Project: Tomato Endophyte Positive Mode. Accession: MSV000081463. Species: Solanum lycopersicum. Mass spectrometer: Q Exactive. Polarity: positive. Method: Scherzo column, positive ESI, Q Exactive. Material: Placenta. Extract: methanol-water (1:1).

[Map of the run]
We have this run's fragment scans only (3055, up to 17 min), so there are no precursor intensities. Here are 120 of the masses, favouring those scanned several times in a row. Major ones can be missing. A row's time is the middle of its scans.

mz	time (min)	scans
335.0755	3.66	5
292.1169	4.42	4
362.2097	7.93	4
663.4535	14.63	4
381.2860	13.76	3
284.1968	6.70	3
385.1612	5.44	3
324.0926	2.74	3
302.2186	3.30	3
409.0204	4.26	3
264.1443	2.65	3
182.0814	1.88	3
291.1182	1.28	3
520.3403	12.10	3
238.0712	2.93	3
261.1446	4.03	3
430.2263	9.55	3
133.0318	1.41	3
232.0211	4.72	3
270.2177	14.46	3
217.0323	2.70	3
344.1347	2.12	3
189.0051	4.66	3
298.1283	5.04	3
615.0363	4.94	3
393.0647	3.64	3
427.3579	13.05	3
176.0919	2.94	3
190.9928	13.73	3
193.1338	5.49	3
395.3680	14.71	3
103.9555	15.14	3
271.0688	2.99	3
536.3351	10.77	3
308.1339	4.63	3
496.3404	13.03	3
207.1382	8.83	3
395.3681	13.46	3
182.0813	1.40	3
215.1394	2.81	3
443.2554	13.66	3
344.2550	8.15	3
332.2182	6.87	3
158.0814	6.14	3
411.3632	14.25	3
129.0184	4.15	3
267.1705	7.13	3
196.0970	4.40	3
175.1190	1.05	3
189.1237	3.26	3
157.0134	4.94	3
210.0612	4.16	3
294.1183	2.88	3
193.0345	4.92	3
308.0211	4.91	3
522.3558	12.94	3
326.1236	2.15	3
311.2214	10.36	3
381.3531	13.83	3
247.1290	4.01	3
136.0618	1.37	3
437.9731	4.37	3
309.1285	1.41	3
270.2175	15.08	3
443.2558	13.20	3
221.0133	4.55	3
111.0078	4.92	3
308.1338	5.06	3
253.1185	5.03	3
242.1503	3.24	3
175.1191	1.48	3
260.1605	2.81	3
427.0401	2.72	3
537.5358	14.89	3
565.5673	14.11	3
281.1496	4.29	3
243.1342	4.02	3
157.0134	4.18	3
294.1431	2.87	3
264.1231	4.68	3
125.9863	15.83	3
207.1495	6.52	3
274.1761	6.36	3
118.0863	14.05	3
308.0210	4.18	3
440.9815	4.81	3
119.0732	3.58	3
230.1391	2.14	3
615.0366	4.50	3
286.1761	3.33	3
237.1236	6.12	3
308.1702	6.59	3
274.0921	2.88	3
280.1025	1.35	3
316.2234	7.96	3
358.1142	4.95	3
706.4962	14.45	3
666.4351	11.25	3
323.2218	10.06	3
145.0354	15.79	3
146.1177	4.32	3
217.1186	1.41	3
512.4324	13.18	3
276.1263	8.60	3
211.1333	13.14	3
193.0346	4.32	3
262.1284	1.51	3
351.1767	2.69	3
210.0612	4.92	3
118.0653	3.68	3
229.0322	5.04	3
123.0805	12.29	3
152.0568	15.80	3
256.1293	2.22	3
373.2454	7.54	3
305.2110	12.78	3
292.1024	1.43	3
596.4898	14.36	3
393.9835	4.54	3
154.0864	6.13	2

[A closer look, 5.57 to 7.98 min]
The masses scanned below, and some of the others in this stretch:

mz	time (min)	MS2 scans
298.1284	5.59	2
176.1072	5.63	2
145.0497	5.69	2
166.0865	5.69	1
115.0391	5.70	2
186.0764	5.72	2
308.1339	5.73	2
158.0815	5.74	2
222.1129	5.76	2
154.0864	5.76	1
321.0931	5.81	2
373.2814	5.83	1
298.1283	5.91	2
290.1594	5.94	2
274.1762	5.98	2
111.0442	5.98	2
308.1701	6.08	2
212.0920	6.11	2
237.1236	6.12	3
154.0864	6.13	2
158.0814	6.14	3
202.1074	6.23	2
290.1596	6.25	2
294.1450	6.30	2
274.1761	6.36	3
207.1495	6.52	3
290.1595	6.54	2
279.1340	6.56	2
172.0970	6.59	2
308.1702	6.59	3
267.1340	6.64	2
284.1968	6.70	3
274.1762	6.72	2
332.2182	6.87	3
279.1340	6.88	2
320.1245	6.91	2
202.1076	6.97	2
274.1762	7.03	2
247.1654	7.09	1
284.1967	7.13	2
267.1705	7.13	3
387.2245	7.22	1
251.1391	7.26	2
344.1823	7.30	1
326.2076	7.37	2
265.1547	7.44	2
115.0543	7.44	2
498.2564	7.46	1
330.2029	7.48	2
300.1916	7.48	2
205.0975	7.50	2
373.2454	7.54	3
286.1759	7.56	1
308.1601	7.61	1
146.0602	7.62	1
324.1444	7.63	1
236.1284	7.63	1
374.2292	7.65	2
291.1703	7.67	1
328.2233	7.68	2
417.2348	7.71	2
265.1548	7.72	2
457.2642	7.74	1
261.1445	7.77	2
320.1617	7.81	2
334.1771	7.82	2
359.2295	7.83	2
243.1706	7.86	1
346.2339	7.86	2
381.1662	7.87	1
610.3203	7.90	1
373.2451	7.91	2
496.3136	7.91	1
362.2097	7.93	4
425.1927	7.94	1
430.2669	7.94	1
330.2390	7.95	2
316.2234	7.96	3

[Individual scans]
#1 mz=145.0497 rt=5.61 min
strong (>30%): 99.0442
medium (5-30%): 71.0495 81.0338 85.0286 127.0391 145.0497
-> The ion is C6H9O4+. (p = 1.00).
Assigned peaks: m/z 145.0497 C6H9O4+ precursor; m/z 127.0391 C6H7O3+ (H2O lost); m/z 99.0442 C5H7O2+ (CH2O2 lost); m/z 85.0286 C4H5O2+ (C2H4O2 lost); m/z 81.0338 C5H5O+ (CH2O2 + H2O lost); m/z 71.0495 C4H7O+ (C2H2O3 lost)

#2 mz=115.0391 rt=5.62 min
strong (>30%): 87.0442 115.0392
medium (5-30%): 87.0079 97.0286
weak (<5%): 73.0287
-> The ion is C5H7O3+. (p = 1.00).
Assigned peaks: m/z 115.0392 C5H7O3+ precursor; m/z 97.0286 C5H5O2+ (H2O lost); m/z 87.0442 C4H7O2+ (CO lost); m/z 87.0079 C3H3O3+ (C2H4 lost)

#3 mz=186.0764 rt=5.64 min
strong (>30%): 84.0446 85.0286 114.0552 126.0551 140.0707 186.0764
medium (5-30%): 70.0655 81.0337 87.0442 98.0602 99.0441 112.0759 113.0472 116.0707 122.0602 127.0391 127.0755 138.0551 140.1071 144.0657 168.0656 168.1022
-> The ion is C8H12NO4+. (p = 1.00).
Assigned peaks: m/z 186.0764 C8H12NO4+ precursor; m/z 168.0656 C8H10NO3+ (H2O lost); m/z 144.0657 C6H10NO3+ (C2H2O lost); m/z 140.0707 C7H10NO2+ (CH2O2 lost); m/z 138.0551 C7H8NO2+ (CH4O2 lost); m/z 127.0755 C7H11O2+ (CHNO2 lost); m/z 127.0391 C6H7O3+ (C2H5NO lost); m/z 126.0551 C6H8NO2+ (C2H4O2 lost); m/z 122.0602 C7H8NO+ (CH2O2 + H2O lost); m/z 116.0707 C5H10NO2+ (C3H2O2 lost); m/z 114.0552 C5H8NO2+ (C3H4O2 lost); m/z 112.0759 C6H10NO+ (C2H2O3 lost); m/z 99.0441 C5H7O2+ (C3H5NO2 lost); m/z 98.0602 C5H8NO+ (C3H4O3 lost); m/z 87.0442 C4H7O2+ (C4H5NO2 lost); m/z 85.0286 C4H5O2+ (C4H7NO2 lost); m/z 84.0446 C4H6NO+ (C4H6O3 lost); m/z 81.0337 C5H5O+ (C3H7NO3 lost); m/z 70.0655 C4H8N+ (C4H4O4 lost)

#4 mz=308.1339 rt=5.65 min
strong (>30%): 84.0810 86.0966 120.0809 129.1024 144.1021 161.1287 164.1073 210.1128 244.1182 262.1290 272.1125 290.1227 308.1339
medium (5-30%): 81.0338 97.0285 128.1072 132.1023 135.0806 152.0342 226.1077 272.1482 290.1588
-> C12H22NO8+; most likely C12H21NO8 as [M+H]+. No structure assigned. (p = 0.97). Class: Carboxylic acids and derivatives.
Candidates for C12H21NO8 [M+H]+, with the chance of each: 0.06 CC(C)CC(NC(=O)C1OC(O)C(O)C(O)C1O)C(=O)O (in silico); 0.04 CC(C)CC(NC(=O)C(O)C(O)C(O)C(O)C=O)C(=O)O (in silico); 0.90 none of these
Assigned peaks: m/z 308.1339 C12H22NO8+ precursor; m/z 290.1227 C12H20NO7+ (H2O lost); m/z 272.1125 C12H18NO6+ (2 H2O lost); m/z 262.1290 C11H20NO6+ (CH2O2 lost); m/z 244.1182 C11H18NO5+ (CH2O2 + H2O lost); m/z 226.1077 C11H16NO4+; m/z 210.1128 C11H16NO3+; m/z 164.1073 C10H14NO+; m/z 152.0342 C7H6NO3+; m/z 144.1021 C7H14NO2+ (C5H8O6 lost); m/z 135.0806 C9H11O+; m/z 132.1023 C6H14NO2+ (C6H8O6 lost); m/z 128.1072 C7H14NO+ (C5H8O7 lost); m/z 120.0809 C8H10N+; m/z 97.0285 C5H5O2+; m/z 86.0966 C5H12N+; m/z 84.0810 C5H10N+; m/z 81.0338 C5H5O+

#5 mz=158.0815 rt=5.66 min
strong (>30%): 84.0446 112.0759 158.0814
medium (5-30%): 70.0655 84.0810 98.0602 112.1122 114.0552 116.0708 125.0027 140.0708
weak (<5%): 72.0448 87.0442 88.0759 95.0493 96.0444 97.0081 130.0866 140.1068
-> The ion is C7H12NO3+. (p = 0.99).
Assigned peaks: m/z 158.0814 C7H12NO3+ precursor; m/z 140.0708 C7H10NO2+ (H2O lost); m/z 116.0708 C5H10NO2+ (C2H2O lost); m/z 114.0552 C5H8NO2+ (C2H4O lost); m/z 112.0759 C6H10NO+ (CH2O2 lost); m/z 98.0602 C5H8NO+ (C2H4O2 lost); m/z 84.0810 C5H10N+ (C2H2O3 lost); m/z 84.0446 C4H6NO+ (C3H6O2 lost); m/z 70.0655 C4H8N+ (C3H4O3 lost)

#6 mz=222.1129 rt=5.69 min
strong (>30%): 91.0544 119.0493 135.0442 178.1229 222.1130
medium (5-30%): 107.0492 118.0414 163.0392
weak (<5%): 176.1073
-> The ion is C12H16NO3+. (p = 1.00).
Assigned peaks: m/z 222.1130 C12H16NO3+ precursor; m/z 178.1229 C11H16NO+ (CO2 lost); m/z 163.0392 C9H7O3+ (C3H9N lost); m/z 135.0442 C8H7O2+ (C4H9NO lost); m/z 119.0493 C8H7O+ (C4H9NO2 lost); m/z 118.0414 C8H6O+•; m/z 107.0492 C7H7O+ (C5H9NO2 lost); m/z 91.0544 C7H7+ (C5H9NO3 lost)

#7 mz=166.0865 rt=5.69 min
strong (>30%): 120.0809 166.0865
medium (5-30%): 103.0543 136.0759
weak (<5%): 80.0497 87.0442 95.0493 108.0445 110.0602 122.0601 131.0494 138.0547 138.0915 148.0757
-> The ion is C9H12NO2+. (p = 1.00).
Assigned peaks: m/z 166.0865 C9H12NO2+ precursor; m/z 136.0759 C8H10NO+ (CH2O lost); m/z 120.0809 C8H10N+ (CH2O2 lost); m/z 103.0543 C8H7+ (CH5NO2 lost)

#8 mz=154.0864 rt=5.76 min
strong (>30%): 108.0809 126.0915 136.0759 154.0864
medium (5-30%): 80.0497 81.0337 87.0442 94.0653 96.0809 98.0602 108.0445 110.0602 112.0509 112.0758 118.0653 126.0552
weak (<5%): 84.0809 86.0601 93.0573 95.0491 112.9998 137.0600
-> The ion is C8H12NO2+. (p = 1.00).
Assigned peaks: m/z 154.0864 C8H12NO2+ precursor; m/z 137.0600 C8H9O2+ (NH3 lost); m/z 136.0759 C8H10NO+ (H2O lost); m/z 126.0915 C7H12NO+ (CO lost); m/z 126.0552 C6H8NO2+ (C2H4 lost); m/z 118.0653 C8H8N+ (2 H2O lost); m/z 112.0758 C6H10NO+ (C2H2O lost); m/z 110.0602 C6H8NO+ (C2H4O lost); m/z 108.0809 C7H10N+ (CH2O2 lost); m/z 108.0445 C6H6NO+ (C2H6O lost); m/z 98.0602 C5H8NO+ (C3H4O lost); m/z 96.0809 C6H10N+ (C2H2O2 lost); m/z 94.0653 C6H8N+ (C2H4O2 lost); m/z 87.0442 C4H7O2+ (C4H5N lost); m/z 86.0601 C4H8NO+ (C4H4O lost); m/z 81.0337 C5H5O+ (C3H7NO lost); m/z 80.0497 C5H6N+ (C3H6O2 lost)

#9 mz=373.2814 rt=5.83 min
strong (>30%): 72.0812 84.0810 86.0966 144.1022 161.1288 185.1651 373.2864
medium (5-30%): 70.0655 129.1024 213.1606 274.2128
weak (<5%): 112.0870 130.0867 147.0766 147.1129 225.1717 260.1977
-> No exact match. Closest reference: leucylvalyllysine, CC(C)CC(N)C(=O)NC(C(=O)NC(CCCCN)C(=O)O)C(C)C ([M+H]+ 359.2653), shifted by +14.0157 (+CH2). That gives C18H36N4O4 ([M+H]+). Likely change: one more CH2 (methylated form or homolog). The scaffold is a hypothesis.
Assigned peaks: m/z 274.2128 C13H28N3O3+ (C5H9NO lost); m/z 260.1977 C12H26N3O3+ (C6H11NO lost); m/z 225.1717 C11H21N4O+ (C7H16O3 lost); m/z 213.1606 C11H21N2O2+ (C7H16N2O2 lost); m/z 185.1651 C10H21N2O+ (C8H16N2O3 lost); m/z 161.1288 C7H17N2O2+; m/z 147.1129 C6H15N2O2+; m/z 147.0766 C5H11N2O3+; m/z 144.1022 C7H14NO2+; m/z 130.0867 C6H12NO2+; m/z 129.1024 C6H13N2O+; m/z 86.0966 C5H12N+; m/z 84.0810 C5H10N+; m/z 72.0812 C4H10N+; m/z 70.0655 C4H8N+

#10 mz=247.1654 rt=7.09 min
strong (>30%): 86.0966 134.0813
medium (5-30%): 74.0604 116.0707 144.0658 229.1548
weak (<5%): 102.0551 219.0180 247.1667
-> C11H23N2O4+; most likely C11H22N2O4 as [M+H]+. No structure assigned. (p = 0.99).
Candidates for C11H22N2O4 [M+H]+, with the chance of each: 0.10 CCC(C)C(N)C(=O)NC(C(=O)OC)C(C)O (in silico); 0.90 none of these
Assigned peaks: m/z 247.1667 C11H23N2O4+ precursor; m/z 229.1548 C11H21N2O3+ (H2O lost); m/z 144.0658 C6H10NO3+ (C5H13NO lost); m/z 134.0813 C5H12NO3+ (C6H11NO lost); m/z 116.0707 C5H10NO2+ (C6H13NO2 lost); m/z 86.0966 C5H12N+ (C6H11NO4 lost); m/z 74.0604 C3H8NO+ (C8H15NO3 lost)

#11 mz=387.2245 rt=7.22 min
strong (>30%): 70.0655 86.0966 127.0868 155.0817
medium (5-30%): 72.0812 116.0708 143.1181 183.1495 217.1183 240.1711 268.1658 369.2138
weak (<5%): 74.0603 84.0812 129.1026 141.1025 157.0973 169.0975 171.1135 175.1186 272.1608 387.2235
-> C17H31N4O6+; most likely C17H30N4O6 as [M+H]+. No structure assigned. (p = 0.99). Class: Polypeptides.
Candidates for C17H30N4O6 [M+H]+, with the chance of each: 0.12 CCC(C)C(NC(=O)C1CCCN1C(=O)CN)C(=O)NC(C(=O)O)C(C)O (in silico); 0.88 none of these
Assigned peaks: m/z 387.2235 C17H31N4O6+ precursor; m/z 369.2138 C17H29N4O5+ (H2O lost); m/z 268.1658 C13H22N3O3+ (C4H9NO3 lost); m/z 240.1711 C12H22N3O2+ (C5H9NO4 lost); m/z 217.1183 C9H17N2O4+ (C8H14N2O2 lost); m/z 183.1495 C10H19N2O+; m/z 171.1135 C8H15N2O2+; m/z 155.0817 C7H11N2O2+; m/z 143.1181 C7H15N2O+; m/z 127.0868 C6H11N2O+; m/z 116.0708 C5H10NO2+; m/z 86.0966 C5H12N+; m/z 84.0812 C5H10N+; m/z 72.0812 C4H10N+; m/z 70.0655 C4H8N+

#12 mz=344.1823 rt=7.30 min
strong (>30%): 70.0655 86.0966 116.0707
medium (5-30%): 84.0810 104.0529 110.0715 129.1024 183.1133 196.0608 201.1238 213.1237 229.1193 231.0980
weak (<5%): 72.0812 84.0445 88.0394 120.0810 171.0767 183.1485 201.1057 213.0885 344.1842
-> C15H26N3O6+; most likely C15H25N3O6 as [M+H]+. No structure assigned. (p = 0.98).
Candidates for C15H25N3O6 [M+H]+, with the chance of each: 0.49 Ile-Asp-Pro, CCC(C)C(N)C(=O)NC(CC(=O)O)C(=O)N1CCCC1C(=O)O; 0.11 Leu-Asp-Pro, CC(C)CC(N)C(=O)NC(CC(=O)O)C(=O)N1CCCC1C(=O)O; 0.40 none of these
Assigned peaks: m/z 344.1842 C15H26N3O6+ precursor; m/z 231.0980 C9H15N2O5+ (C6H11NO lost); m/z 229.1193 C10H17N2O4+ (C5H9NO2 lost); m/z 213.1237 C10H17N2O3+ (C5H9NO3 lost); m/z 201.1238 C9H17N2O3+ (C6H9NO3 lost); m/z 196.0608 C9H10NO4+ (C6H16N2O2 lost); m/z 183.1133 C9H15N2O2+ (C6H11NO4 lost); m/z 129.1024 C6H13N2O+; m/z 116.0707 C5H10NO2+; m/z 110.0715 C5H8N3+; m/z 86.0966 C5H12N+; m/z 84.0810 C5H10N+; m/z 70.0655 C4H8N+

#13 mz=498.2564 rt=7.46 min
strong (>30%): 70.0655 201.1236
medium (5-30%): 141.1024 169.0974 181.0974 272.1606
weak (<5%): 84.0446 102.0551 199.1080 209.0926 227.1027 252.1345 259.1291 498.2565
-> The ion is C22H36N5O8+. (p = 0.93). Class: Polypeptides.
Assigned peaks: m/z 498.2565 C22H36N5O8+ precursor; m/z 272.1606 C12H22N3O4+; m/z 252.1345 C12H18N3O3+; m/z 209.0926 C10H13N2O3+; m/z 201.1236 C9H17N2O3+; m/z 181.0974 C9H13N2O2+; m/z 169.0974 C8H13N2O2+; m/z 141.1024 C7H13N2O+; m/z 70.0655 C4H8N+

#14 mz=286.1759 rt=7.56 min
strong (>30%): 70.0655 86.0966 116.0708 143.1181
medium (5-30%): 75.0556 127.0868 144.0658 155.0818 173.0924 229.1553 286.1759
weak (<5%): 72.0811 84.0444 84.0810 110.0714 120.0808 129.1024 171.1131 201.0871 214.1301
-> C13H24N3O4+; most likely C13H23N3O4 as [M+H]+. No structure assigned. (p = 0.95).
Candidates for C13H23N3O4 [M+H]+, with the chance of each: 0.15 Gly-Pro-Ile, CCC(C)C(NC(=O)C1CCCN1C(=O)CN)C(=O)O; 0.10 Gly-Pro-Leu, CC(C)CC(NC(=O)C1CCCN1C(=O)CN)C(=O)O; 0.75 none of these
Assigned peaks: m/z 286.1759 C13H24N3O4+ precursor; m/z 229.1553 C11H21N2O3+ (C2H3NO lost); m/z 201.0871 C8H13N2O4+ (C5H11N lost); m/z 173.0924 C7H13N2O3+ (C6H11NO lost); m/z 171.1131 C8H15N2O2+ (C5H9NO2 lost); m/z 155.0818 C7H11N2O2+ (C6H13NO2 lost); m/z 144.0658 C6H10NO3+ (C7H14N2O lost); m/z 143.1181 C7H15N2O+ (C6H9NO3 lost); m/z 127.0868 C6H11N2O+ (C7H13NO3 lost); m/z 116.0708 C5H10NO2+ (C8H14N2O2 lost); m/z 110.0714 C5H8N3+ (C8H16O4 lost); m/z 86.0966 C5H12N+; m/z 84.0810 C5H10N+; m/z 75.0556 C2H7N2O+; m/z 72.0811 C4H10N+; m/z 70.0655 C4H8N+

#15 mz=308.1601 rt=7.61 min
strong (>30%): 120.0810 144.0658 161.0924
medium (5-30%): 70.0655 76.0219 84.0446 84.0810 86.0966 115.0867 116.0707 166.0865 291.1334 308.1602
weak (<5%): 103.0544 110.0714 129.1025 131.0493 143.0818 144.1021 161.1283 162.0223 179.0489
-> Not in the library, but it fragments like Phe-Gln (NC(=O)CCC(NC(=O)C(N)Cc1ccccc1)C(=O)O) offset by +14.0157 = +CH2. Ion C15H22N3O4+, neutral C15H21N3O4. Treat the relationship as a lead only.
Assigned peaks: m/z 308.1602 C15H22N3O4+ precursor; m/z 291.1334 C15H19N2O4+ (NH3 lost); m/z 161.1283 C7H17N2O2+ (C8H5NO2 lost); m/z 161.0924 C6H13N2O3+ (C9H9NO lost); m/z 144.1021 C7H14NO2+ (C8H8N2O2 lost); m/z 144.0658 C6H10NO3+ (C9H12N2O lost); m/z 131.0493 C9H7O+ (C6H15N3O3 lost); m/z 129.1025 C6H13N2O+ (C9H9NO3 lost); m/z 120.0810 C8H10N+ (C7H12N2O4 lost); m/z 115.0867 C5H11N2O+ (C10H11NO3 lost); m/z 86.0966 C5H12N+; m/z 84.0810 C5H10N+; m/z 84.0446 C4H6NO+

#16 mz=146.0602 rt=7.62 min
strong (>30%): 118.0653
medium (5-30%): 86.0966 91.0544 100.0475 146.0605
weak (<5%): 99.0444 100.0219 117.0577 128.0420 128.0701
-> The ion is C9H8NO+. Possibly formed in the source. (p = 1.00).
Assigned peaks: m/z 146.0605 C9H8NO+ precursor; m/z 118.0653 C8H8N+ (CO lost); m/z 91.0544 C7H7+ (C2HNO lost)

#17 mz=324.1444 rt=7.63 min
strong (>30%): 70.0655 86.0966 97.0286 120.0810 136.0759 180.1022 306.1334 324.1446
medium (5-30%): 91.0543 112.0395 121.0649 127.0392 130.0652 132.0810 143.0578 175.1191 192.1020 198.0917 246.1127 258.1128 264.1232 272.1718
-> The ion is C16H22NO6+. (p = 1.00).
Assigned peaks: m/z 324.1446 C16H22NO6+ precursor; m/z 306.1334 C16H20NO5+ (H2O lost); m/z 264.1232 C14H18NO4+ (C2H4O2 lost); m/z 258.1128 C15H16NO3+; m/z 246.1127 C14H16NO3+ (C2H6O3 lost); m/z 198.0917 C13H12NO+; m/z 192.1020 C11H14NO2+ (C5H8O4 lost); m/z 180.1022 C10H14NO2+ (C6H8O4 lost); m/z 136.0759 C8H10NO+ (C8H12O5 lost); m/z 132.0810 C9H10N+ (C7H12O6 lost); m/z 130.0652 C9H8N+ (C7H14O6 lost); m/z 127.0392 C6H7O3+ (C10H15NO3 lost); m/z 121.0649 C8H9O+; m/z 120.0810 C8H10N+; m/z 112.0395 C5H6NO2+; m/z 97.0286 C5H5O2+; m/z 91.0543 C7H7+; m/z 86.0966 C5H12N+; m/z 70.0655 C4H8N+

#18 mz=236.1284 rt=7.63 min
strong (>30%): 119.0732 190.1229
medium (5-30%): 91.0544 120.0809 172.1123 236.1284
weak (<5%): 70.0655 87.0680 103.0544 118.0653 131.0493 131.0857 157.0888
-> Level 3: related to the [M+H]+ ion of a known compound, CC(O)CNC(Cc1ccccc1)C(=O)O, with +C (+12.0000 Da). Ion C13H18NO3+, neutral C13H17NO3. The scaffold is a hypothesis.
Assigned peaks: m/z 236.1284 C13H18NO3+ precursor; m/z 190.1229 C12H16NO+ (CH2O2 lost); m/z 172.1123 C12H14N+ (CH2O2 + H2O lost); m/z 131.0493 C9H7O+ (C4H11NO2 lost); m/z 120.0809 C8H10N+ (C5H8O3 lost); m/z 118.0653 C8H8N+ (C5H10O3 lost); m/z 103.0544 C8H7+ (C5H11NO3 lost); m/z 91.0544 C7H7+ (C6H11NO3 lost)

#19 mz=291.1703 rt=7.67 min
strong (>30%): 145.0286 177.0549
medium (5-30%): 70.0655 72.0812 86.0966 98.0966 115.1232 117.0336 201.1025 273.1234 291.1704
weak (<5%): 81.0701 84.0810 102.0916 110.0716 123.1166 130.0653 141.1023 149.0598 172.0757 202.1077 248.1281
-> C16H23N2O3+; most likely C16H22N2O3 as [M+H]+. No structure assigned. (p = 0.79).
Candidates for C16H22N2O3 [M+H]+, with the chance of each: 0.16 COc1cc(C=CC(=O)NC2CCN(C)CC2)ccc1O (in silico); 0.84 none of these
Assigned peaks: m/z 291.1704 C16H23N2O3+ precursor; m/z 201.1025 C12H13N2O+ (C4H10O2 lost); m/z 177.0549 C10H9O3+ (C6H14N2 lost); m/z 145.0286 C9H5O2+ (C7H18N2O lost); m/z 130.0653 C9H8N+ (C7H15NO3 lost); m/z 117.0336 C8H5O+ (C8H18N2O2 lost); m/z 115.1232 C6H15N2+ (C10H8O3 lost); m/z 98.0966 C6H12N+ (C10H11NO3 lost); m/z 86.0966 C5H12N+; m/z 72.0812 C4H10N+; m/z 70.0655 C4H8N+

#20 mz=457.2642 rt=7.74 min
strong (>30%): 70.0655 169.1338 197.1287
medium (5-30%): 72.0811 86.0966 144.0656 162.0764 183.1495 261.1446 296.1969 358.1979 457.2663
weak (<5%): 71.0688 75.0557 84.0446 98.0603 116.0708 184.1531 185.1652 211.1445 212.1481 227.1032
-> C21H37N4O7+; most likely C21H36N4O7 as [M+H]+. No structure assigned. (p = 0.97). Class: Polypeptides.
Assigned peaks: m/z 457.2663 C21H37N4O7+ precursor; m/z 358.1979 C16H28N3O6+ (C5H9NO lost); m/z 296.1969 C15H26N3O3+ (C6H11NO4 lost); m/z 261.1446 C11H21N2O5+ (C10H16N2O2 lost); m/z 211.1445 C11H19N2O2+; m/z 197.1287 C10H17N2O2+; m/z 183.1495 C10H19N2O+; m/z 169.1338 C9H17N2O+; m/z 162.0764 C6H12NO4+; m/z 144.0656 C6H10NO3+; m/z 86.0966 C5H12N+; m/z 84.0446 C4H6NO+; m/z 72.0811 C4H10N+; m/z 70.0655 C4H8N+

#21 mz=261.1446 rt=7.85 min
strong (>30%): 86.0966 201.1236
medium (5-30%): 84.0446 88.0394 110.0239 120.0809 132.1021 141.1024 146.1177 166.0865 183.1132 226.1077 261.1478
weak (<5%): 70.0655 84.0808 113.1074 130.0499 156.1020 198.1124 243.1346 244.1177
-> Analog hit: aspartylleucine | CC(C)CC(NC(=O)C(N)CC(=O)O)C(=O)O | [M+H]+ | delta +14.0157 | +CH2. So [M+H]+ of C11H20N2O5. Treat the relationship as a lead only.
Assigned peaks: m/z 261.1478 C11H21N2O5+ precursor; m/z 243.1346 C11H19N2O4+ (H2O lost); m/z 226.1077 C11H16NO4+ (H2O + NH3 lost); m/z 201.1236 C9H17N2O3+ (C2H4O2 lost); m/z 198.1124 C10H16NO3+ (CH5NO2 lost); m/z 183.1132 C9H15N2O2+ (C2H6O3 lost); m/z 166.0865 C9H12NO2+; m/z 156.1020 C8H14NO2+ (C3H7NO3 lost); m/z 146.1177 C7H16NO2+ (C4H5NO3 lost); m/z 141.1024 C7H13N2O+ (C4H8O4 lost); m/z 132.1021 C6H14NO2+ (C5H7NO3 lost); m/z 120.0809 C8H10N+; m/z 113.1074 C6H13N2+ (C5H8O5 lost); m/z 110.0239 C5H4NO2+; m/z 88.0394 C3H6NO2+ (C8H15NO3 lost); m/z 86.0966 C5H12N+ (C6H9NO5 lost); m/z 84.0808 C5H10N+ (C6H11NO5 lost); m/z 84.0446 C4H6NO+ (C7H15NO4 lost); m/z 70.0655 C4H8N+ (C7H13NO5 lost)

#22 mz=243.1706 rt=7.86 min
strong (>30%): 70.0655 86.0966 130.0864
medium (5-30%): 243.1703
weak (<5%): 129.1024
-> C12H23N2O3+; most likely C12H22N2O3 as [M+H]+. No structure assigned. (p = 0.98).
Assigned peaks: m/z 243.1703 C12H23N2O3+ precursor; m/z 130.0864 C6H12NO2+ (C6H11NO lost); m/z 86.0966 C5H12N+ (C7H11NO3 lost); m/z 70.0655 C4H8N+ (C8H15NO3 lost)

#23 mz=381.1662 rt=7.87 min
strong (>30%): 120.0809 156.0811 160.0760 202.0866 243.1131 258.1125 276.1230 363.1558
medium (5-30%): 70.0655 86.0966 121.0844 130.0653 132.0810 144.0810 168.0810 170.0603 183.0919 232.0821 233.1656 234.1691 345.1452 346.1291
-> C18H25N2O7+; most likely C18H24N2O7 as [M+H]+. No structure assigned. (p = 0.99).
Candidates for C18H24N2O7 [M+H]+, with the chance of each: 0.10 COC(=O)C(N)Cc1cn(C2OC(CO)C(O)C(O)C2O)c2ccccc12 (in silico); 0.05 CNC(Cc1c(C2OC(CO)C(O)C(O)C2O)[nH]c2ccccc12)C(=O)O; 0.04 COC(=O)C(N)Cc1c(C2OC(CO)C(O)C(O)C2O)[nH]c2ccccc12 (in silico); 0.81 none of these
Assigned peaks: m/z 363.1558 C18H23N2O6+ (H2O lost); m/z 346.1291 C18H20NO6+ (H2O + NH3 lost); m/z 345.1452 C18H21N2O5+ (2 H2O lost); m/z 276.1230 C15H18NO4+ (C3H7NO3 lost); m/z 258.1125 C15H16NO3+ (C3H9NO4 lost); m/z 243.1131 C14H15N2O2+ (C4H10O5 lost); m/z 233.1656 C14H21N2O+ (C4H4O6 lost); m/z 232.0821 C9H14NO6+ (C9H11NO lost); m/z 202.0866 C12H12NO2+ (C6H13NO5 lost); m/z 183.0919 C12H11N2+ (C6H14O7 lost); m/z 170.0603 C11H8NO+; m/z 168.0810 C12H10N+; m/z 160.0760 C10H10NO+; m/z 156.0811 C11H10N+; m/z 144.0810 C10H10N+; m/z 132.0810 C9H10N+; m/z 130.0653 C9H8N+; m/z 120.0809 C8H10N+; m/z 86.0966 C5H12N+; m/z 70.0655 C4H8N+

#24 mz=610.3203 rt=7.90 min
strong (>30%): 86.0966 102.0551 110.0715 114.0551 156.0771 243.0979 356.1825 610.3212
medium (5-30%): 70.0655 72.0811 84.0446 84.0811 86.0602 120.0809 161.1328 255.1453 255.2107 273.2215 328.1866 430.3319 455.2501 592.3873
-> C27H44N7O9+; most likely C27H43N7O9 as [M+H]+. No structure assigned. (p = 0.98). Class: Carboxylic acids and derivatives.
Assigned peaks: m/z 610.3212 C27H44N7O9+ precursor; m/z 455.2501 C21H35N4O7+ (C6H9N3O2 lost); m/z 430.3319 C25H42N4O2+•; m/z 328.1866 C15H26N3O5+; m/z 273.2215 C19H29O+; m/z 255.2107 C19H27+; m/z 243.0979 C10H15N2O5+; m/z 161.1328 C12H17+; m/z 156.0771 C6H10N3O2+; m/z 120.0809 C8H10N+; m/z 114.0551 C5H8NO2+; m/z 110.0715 C5H8N3+; m/z 102.0551 C4H8NO2+; m/z 86.0966 C5H12N+; m/z 86.0602 C4H8NO+; m/z 84.0811 C5H10N+; m/z 84.0446 C4H6NO+; m/z 72.0811 C4H10N+; m/z 70.0655 C4H8N+

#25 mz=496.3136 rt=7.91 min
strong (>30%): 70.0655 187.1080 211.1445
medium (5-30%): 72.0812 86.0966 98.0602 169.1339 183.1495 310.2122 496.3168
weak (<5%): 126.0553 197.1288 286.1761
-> C24H42N5O6+; most likely C24H41N5O6 as [M+H]+. No structure assigned. (p = 0.99). Class: Polypeptides.
Candidates for C24H41N5O6 [M+H]+, with the chance of each: 0.12 CCC(C)C(N)C(=O)N1CCCC1C(=O)NC(C(=O)N1CCCC1C(=O)NC(C)C(=O)O)C(C)C (in silico); 0.08 CC(C)CC(N)C(=O)N1CCCC1C(=O)NC(C(=O)N1CCCC1C(=O)NC(C)C(=O)O)C(C)C (in silico); 0.80 none of these
Assigned peaks: m/z 496.3168 C24H42N5O6+ precursor; m/z 310.2122 C16H28N3O3+ (C8H14N2O3 lost); m/z 286.1761 C13H24N3O4+; m/z 211.1445 C11H19N2O2+; m/z 197.1288 C10H17N2O2+; m/z 187.1080 C8H15N2O3+; m/z 183.1495 C10H19N2O+; m/z 169.1339 C9H17N2O+; m/z 98.0602 C5H8NO+; m/z 86.0966 C5H12N+; m/z 72.0812 C4H10N+; m/z 70.0655 C4H8N+

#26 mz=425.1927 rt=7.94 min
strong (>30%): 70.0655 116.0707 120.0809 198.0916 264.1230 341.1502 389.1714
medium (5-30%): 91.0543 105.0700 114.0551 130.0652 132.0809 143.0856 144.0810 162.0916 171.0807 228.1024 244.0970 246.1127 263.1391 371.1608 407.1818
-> C20H29N2O8+; most likely C20H28N2O8 as [M+H]+. No structure assigned. (p = 0.96).
Candidates for C20H28N2O8 [M+H]+, with the chance of each: 0.13 O=C(CNC(Cc1ccccc1)C(=O)N1CCCC1C(=O)O)C(O)C(O)C(O)CO (in silico); 0.04 O=C(O)C1CCCN1C(=O)C(Cc1ccccc1)NCC1(O)OC(CO)C(O)C1O (in silico); 0.83 none of these
Assigned peaks: m/z 407.1818 C20H27N2O7+ (H2O lost); m/z 389.1714 C20H25N2O6+ (2 H2O lost); m/z 371.1608 C20H23N2O5+ (3 H2O lost); m/z 341.1502 C19H21N2O4+; m/z 264.1230 C14H18NO4+ (C6H11NO4 lost); m/z 263.1391 C14H19N2O3+ (C6H10O5 lost); m/z 246.1127 C14H16NO3+ (C6H13NO5 lost); m/z 244.0970 C14H14NO3+ (C6H15NO5 lost); m/z 228.1024 C14H14NO2+ (C6H15NO6 lost); m/z 198.0916 C13H12NO+; m/z 171.0807 C12H11O+; m/z 162.0916 C10H12NO+; m/z 144.0810 C10H10N+; m/z 143.0856 C11H11+; m/z 132.0809 C9H10N+; m/z 130.0652 C9H8N+; m/z 120.0809 C8H10N+; m/z 116.0707 C5H10NO2+; m/z 114.0551 C5H8NO2+; m/z 105.0700 C8H9+; m/z 91.0543 C7H7+; m/z 70.0655 C4H8N+

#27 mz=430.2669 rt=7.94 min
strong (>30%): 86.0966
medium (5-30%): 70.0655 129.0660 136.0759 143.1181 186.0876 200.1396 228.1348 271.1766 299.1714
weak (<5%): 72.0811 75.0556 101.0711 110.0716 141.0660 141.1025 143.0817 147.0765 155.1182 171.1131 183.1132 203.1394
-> C19H36N5O6+; most likely C19H35N5O6 as [M+H]+. No structure assigned. (p = 0.94).
Assigned peaks: m/z 299.1714 C13H23N4O4+ (C6H13NO2 lost); m/z 271.1766 C12H23N4O3+ (C7H13NO3 lost); m/z 228.1348 C10H18N3O3+; m/z 203.1394 C9H19N2O3+; m/z 200.1396 C9H18N3O2+; m/z 186.0876 C7H12N3O3+; m/z 183.1132 C9H15N2O2+; m/z 147.0765 C5H11N2O3+; m/z 143.1181 C7H15N2O+; m/z 136.0759 C8H10NO+; m/z 129.0660 C5H9N2O2+; m/z 86.0966 C5H12N+; m/z 70.0655 C4H8N+

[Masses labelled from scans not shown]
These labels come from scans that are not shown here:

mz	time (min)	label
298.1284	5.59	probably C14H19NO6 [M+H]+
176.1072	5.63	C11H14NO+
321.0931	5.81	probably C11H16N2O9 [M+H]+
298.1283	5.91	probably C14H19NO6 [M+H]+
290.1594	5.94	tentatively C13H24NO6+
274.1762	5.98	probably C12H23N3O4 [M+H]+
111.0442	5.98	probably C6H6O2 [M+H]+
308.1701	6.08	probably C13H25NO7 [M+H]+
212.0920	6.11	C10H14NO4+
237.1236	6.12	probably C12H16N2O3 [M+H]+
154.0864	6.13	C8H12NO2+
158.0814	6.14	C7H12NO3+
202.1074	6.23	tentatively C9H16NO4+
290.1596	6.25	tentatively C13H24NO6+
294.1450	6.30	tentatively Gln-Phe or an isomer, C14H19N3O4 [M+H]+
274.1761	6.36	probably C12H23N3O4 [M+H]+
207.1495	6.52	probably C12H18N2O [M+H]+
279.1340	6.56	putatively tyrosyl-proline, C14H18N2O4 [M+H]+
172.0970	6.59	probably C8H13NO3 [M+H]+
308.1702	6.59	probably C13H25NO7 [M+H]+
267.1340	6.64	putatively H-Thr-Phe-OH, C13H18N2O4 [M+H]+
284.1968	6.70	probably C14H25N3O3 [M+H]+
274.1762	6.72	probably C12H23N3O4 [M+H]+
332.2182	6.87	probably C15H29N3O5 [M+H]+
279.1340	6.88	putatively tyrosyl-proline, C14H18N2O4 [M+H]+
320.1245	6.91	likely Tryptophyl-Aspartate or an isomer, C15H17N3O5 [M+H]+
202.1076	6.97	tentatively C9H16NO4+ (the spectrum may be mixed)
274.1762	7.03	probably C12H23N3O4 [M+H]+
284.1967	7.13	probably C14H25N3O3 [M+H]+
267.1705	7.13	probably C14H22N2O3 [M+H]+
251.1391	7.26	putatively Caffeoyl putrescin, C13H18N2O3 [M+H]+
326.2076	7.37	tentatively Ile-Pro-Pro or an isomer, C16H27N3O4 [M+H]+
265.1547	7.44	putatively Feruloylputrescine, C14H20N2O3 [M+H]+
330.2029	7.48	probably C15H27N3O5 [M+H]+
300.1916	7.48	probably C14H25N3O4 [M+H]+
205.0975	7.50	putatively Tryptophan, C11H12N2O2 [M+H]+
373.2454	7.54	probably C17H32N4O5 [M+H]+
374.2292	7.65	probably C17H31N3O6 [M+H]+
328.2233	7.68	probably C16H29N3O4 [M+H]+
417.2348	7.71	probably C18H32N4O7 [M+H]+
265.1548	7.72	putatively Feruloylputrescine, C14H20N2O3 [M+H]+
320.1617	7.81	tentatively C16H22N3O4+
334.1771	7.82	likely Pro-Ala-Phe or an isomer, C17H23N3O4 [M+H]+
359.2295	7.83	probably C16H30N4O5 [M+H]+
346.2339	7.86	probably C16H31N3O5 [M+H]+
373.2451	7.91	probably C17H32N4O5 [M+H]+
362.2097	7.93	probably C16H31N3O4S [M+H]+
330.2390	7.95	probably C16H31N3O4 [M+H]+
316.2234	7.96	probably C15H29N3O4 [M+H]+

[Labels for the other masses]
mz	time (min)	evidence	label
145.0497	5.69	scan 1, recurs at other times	C6H9O4+ (perhaps background, or a peak's tail)
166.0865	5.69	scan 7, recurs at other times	C9H12NO2+ (perhaps background, or a peak's tail)
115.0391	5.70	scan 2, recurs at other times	C5H7O3+ (perhaps background, or a peak's tail)
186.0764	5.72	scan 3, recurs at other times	C8H12NO4+ (perhaps background, or a peak's tail)
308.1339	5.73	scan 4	probably C12H21NO8 [M+H]+
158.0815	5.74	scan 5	C7H12NO3+
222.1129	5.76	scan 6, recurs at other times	C12H16NO3+ (perhaps background, or a peak's tail)
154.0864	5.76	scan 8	C8H12NO2+
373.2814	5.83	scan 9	probably C18H36N4O4 [M+H]+
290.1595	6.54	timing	probably [M+H-H2O]+ of the molecule that gives 308.1702 (C13H25NO7)
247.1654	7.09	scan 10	probably C11H22N2O4 [M+H]+
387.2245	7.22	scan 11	probably C17H30N4O6 [M+H]+
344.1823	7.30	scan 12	probably C15H25N3O6 [M+H]+
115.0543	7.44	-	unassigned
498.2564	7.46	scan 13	C22H36N5O8+
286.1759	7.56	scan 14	probably C13H23N3O4 [M+H]+
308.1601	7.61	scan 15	C15H22N3O4+
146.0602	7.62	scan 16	C9H8NO+
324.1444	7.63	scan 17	C16H22NO6+
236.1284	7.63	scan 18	probably C13H17NO3 [M+H]+
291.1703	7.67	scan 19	probably C16H22N2O3 [M+H]+
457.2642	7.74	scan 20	probably C21H36N4O7 [M+H]+
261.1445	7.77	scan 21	probably C11H20N2O5 [M+H]+
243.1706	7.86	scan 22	probably C12H22N2O3 [M+H]+
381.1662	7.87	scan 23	probably C18H24N2O7 [M+H]+
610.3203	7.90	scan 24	probably C27H43N7O9 [M+H]+
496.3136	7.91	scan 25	probably C24H41N5O6 [M+H]+
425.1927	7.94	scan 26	probably C20H28N2O8 [M+H]+
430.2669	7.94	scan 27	probably C19H35N5O6 [M+H]+

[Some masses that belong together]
- At 6.59 min, 2 masses probably come from one molecule, C13H25NO7: 308.1702 [M+H]+ and 290.1595 [M+H-H2O]+.